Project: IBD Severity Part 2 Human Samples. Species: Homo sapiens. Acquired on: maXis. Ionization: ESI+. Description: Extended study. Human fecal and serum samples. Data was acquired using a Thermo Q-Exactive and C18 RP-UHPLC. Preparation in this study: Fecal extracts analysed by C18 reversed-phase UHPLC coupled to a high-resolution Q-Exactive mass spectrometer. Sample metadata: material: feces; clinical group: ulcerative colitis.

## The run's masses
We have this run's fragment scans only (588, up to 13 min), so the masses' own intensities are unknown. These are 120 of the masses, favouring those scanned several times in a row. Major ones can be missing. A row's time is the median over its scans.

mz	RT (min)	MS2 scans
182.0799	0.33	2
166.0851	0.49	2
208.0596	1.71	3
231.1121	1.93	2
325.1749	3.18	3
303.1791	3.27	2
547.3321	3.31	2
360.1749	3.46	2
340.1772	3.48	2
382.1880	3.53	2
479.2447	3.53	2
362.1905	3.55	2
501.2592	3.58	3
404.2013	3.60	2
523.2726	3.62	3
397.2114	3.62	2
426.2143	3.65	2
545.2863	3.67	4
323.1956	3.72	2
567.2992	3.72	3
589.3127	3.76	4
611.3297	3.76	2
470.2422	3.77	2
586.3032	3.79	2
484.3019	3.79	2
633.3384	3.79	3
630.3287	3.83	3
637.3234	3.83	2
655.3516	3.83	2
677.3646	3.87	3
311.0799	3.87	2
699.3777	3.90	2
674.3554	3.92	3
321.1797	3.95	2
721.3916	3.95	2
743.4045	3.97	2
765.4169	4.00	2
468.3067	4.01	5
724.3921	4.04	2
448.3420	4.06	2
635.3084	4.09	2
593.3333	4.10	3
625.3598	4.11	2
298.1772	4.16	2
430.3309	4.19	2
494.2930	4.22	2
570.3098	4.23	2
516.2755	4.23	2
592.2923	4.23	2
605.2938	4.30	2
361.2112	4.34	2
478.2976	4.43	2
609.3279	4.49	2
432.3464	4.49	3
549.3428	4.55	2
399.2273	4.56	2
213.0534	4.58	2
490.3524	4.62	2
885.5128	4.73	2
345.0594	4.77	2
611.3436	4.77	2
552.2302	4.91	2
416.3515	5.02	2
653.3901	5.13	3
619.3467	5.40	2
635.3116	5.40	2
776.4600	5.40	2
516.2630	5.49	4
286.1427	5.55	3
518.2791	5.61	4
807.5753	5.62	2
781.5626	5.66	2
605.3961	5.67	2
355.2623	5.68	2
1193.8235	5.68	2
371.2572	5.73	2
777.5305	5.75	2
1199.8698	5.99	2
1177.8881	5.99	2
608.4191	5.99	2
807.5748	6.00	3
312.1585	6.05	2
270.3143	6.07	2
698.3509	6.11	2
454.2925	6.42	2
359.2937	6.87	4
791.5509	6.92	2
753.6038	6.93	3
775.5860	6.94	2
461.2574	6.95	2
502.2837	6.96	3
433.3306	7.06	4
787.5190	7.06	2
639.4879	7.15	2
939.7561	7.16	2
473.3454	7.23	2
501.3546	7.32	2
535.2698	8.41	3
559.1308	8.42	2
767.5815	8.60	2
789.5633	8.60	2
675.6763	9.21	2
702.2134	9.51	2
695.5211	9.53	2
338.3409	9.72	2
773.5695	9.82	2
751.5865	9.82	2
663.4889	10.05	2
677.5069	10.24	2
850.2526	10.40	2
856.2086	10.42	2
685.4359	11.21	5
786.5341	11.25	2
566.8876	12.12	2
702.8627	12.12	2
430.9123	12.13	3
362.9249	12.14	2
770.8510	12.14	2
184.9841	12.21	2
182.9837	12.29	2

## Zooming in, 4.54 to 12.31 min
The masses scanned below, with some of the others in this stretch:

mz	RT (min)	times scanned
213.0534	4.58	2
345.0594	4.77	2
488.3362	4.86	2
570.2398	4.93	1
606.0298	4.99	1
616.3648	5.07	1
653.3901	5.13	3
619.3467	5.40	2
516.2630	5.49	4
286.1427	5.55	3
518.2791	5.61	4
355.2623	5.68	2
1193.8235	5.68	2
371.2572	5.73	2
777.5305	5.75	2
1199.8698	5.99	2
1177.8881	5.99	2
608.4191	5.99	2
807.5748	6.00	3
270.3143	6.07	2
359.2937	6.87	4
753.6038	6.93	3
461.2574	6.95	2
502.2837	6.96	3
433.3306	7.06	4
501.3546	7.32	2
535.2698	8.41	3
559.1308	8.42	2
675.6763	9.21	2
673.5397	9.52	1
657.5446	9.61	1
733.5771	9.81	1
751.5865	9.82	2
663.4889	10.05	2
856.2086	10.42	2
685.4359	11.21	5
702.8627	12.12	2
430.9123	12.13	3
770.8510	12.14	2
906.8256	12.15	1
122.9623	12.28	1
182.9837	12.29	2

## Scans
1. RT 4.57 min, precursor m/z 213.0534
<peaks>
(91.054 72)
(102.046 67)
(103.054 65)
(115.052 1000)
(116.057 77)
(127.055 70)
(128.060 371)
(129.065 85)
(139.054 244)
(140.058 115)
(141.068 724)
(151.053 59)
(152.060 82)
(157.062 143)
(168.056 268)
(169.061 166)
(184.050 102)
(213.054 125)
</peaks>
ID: [M+H]+ of C13H8O3, probably urolithin B, O=c1oc2cc(O)ccc2c2ccccc12. Class: Coumarins and derivatives.
Peak assignments: 115.052 = C9H7+ (loss of C4H2O3); 128.060 = C10H8+•; 141.068 = C11H9+ (loss of C2O3); 151.053 = C12H7+ (loss of CH2O3); 168.056 = C12H8O+•; 184.050 = C12H8O2+•; 213.054 = precursor
Structure candidates for C13H8O3 [M+H]+, most likely first: urolithin B, O=c1oc2cc(O)ccc2c2ccccc12: 82%; 4-hydroxybenzo[c]chromen-6-one, O=c1oc2c(O)cccc2c2ccccc12: 4%; something else: 14%

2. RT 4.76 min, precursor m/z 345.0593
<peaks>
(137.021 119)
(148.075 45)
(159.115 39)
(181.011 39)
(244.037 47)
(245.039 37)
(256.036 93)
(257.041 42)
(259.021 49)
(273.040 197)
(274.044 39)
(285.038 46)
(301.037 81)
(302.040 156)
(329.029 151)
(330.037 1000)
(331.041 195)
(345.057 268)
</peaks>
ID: The ion is C17H13O8+. A better scan would help confirm this.

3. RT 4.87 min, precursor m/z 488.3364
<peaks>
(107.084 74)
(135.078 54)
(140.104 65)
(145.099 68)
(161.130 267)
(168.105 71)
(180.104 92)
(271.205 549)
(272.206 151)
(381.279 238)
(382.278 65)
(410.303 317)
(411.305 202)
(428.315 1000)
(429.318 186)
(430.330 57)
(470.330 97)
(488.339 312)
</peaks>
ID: Ion formula probably C29H46NO5+. A better scan would help confirm this.

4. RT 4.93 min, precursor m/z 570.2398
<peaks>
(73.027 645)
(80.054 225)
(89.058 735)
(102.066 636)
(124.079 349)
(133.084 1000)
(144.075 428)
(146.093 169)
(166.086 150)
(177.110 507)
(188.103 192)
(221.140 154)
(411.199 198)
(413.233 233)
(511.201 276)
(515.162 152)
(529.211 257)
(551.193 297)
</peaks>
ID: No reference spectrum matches. No formula scored well. Low-mass fragments fit 166.086 C9H12NO2+, 89.058 C4H9O2+.

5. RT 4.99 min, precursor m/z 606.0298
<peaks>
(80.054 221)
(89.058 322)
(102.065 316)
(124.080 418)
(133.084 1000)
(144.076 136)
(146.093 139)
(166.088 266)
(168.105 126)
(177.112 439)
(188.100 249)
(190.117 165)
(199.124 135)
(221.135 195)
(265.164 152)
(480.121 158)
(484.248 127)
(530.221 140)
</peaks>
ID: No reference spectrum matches. No formula scored well. Low-mass fragments fit 102.065 C3H8N3O+, 89.058 C4H9O2+.

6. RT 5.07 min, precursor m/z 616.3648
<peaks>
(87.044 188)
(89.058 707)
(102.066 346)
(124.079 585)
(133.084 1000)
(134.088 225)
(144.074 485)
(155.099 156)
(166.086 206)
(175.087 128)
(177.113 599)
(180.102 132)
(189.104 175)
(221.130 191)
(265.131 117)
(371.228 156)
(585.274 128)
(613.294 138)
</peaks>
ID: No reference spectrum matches. No formula scored well. Low-mass fragments fit 166.086 C9H12NO2+, 87.044 C4H7O2+.

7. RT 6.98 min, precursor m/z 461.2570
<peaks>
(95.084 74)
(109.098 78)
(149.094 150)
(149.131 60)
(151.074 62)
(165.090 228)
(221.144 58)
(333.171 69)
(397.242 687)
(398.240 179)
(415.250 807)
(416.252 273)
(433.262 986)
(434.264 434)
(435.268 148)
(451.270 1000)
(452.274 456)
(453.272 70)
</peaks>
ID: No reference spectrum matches. No formula scored well. Precursor loses CH2O2 to 415.250. Low-mass fragments fit 149.131 C11H17+, 95.084 C7H11+.

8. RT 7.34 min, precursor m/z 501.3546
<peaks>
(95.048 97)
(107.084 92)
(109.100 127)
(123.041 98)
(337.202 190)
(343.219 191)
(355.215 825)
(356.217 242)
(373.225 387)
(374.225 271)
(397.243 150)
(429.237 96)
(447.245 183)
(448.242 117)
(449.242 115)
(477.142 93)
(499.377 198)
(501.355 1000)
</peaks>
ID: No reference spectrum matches. No formula scored well. Low-mass fragments fit 109.100 C8H13+, 107.084 C8H11+.

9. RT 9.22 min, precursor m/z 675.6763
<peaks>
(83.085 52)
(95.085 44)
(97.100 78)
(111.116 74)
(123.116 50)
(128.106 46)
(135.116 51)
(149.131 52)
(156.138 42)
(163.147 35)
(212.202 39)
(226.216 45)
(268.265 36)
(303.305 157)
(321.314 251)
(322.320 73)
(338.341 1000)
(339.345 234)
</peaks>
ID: The ion is C44H87N2O2+.

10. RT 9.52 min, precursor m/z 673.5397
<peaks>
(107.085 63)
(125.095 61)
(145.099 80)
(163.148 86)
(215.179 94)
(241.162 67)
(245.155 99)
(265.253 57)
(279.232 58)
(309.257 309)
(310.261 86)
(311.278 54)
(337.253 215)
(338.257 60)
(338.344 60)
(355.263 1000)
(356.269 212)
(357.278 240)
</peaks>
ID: The ion is C42H73O6+. A better scan would help confirm this.

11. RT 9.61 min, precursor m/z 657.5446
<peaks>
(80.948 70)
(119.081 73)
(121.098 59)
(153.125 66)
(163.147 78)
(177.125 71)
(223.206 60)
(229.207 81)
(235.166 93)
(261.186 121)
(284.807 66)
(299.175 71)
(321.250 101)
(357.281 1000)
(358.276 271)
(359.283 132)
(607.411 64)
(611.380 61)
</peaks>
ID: The ion is C42H73O5+. A better scan would help confirm this.

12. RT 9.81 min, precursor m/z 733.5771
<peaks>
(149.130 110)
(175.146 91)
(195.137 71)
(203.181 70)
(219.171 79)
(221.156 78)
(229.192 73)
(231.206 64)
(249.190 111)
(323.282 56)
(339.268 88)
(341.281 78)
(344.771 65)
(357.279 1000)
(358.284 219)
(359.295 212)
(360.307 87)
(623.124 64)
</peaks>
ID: The ion is C48H77O5+.

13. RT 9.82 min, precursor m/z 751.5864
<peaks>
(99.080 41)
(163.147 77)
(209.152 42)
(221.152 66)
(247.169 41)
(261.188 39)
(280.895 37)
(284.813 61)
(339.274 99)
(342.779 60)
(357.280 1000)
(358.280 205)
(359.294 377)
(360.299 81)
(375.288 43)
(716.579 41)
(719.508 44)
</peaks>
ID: Ion formula probably C48H79O6+. A better scan would help confirm this.

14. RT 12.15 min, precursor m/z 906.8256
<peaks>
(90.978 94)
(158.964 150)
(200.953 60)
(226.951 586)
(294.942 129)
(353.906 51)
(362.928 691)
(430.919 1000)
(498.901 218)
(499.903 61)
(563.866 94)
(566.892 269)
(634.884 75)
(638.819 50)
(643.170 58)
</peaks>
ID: Likely salt cluster ion. A better scan would help confirm this.

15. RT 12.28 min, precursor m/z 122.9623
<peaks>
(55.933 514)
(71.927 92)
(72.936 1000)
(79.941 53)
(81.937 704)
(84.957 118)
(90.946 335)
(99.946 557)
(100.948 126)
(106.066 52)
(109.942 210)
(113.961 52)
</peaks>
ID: Likely inorganic or metal-containing ion.

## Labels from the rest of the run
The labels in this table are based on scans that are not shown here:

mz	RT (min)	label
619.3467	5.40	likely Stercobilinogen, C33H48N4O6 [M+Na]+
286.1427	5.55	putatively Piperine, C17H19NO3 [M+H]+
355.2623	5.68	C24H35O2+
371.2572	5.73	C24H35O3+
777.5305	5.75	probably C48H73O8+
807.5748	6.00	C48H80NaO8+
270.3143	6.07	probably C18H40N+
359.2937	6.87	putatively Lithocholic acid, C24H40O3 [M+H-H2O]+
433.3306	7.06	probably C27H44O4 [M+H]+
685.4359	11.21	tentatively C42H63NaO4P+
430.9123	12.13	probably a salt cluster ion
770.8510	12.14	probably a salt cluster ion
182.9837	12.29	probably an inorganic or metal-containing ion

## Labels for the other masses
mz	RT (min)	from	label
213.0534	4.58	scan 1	likely urolithin B, C13H8O3 [M+H]+
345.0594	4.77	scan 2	probably C17H13O8+
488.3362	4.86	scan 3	tentatively C29H46NO5+
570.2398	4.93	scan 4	unknown
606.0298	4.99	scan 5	unknown
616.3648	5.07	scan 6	unknown
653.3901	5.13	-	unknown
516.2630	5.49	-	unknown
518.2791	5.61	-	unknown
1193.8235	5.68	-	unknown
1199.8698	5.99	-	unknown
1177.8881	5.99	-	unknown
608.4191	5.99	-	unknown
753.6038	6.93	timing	probably [2M+H]+ of the molecule that gives 359.2937 (putatively Lithocholic acid)
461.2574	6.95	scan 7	unknown
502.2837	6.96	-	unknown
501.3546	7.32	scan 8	unknown
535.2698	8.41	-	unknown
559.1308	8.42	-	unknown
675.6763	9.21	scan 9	probably C44H87N2O2+
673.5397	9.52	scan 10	probably C42H73O6+
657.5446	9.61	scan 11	probably C42H73O5+
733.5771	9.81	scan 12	probably C48H77O5+
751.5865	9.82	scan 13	tentatively C48H79O6+
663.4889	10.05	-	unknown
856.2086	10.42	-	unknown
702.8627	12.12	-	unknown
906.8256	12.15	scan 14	probably a salt cluster ion
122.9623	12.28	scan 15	probably an inorganic or metal-containing ion

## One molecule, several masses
- At 6.87 min, 2 masses probably come from one molecule, putatively Lithocholic acid (C24H40O3): 359.2937 [M+H-H2O]+ and 753.6038 [2M+H]+.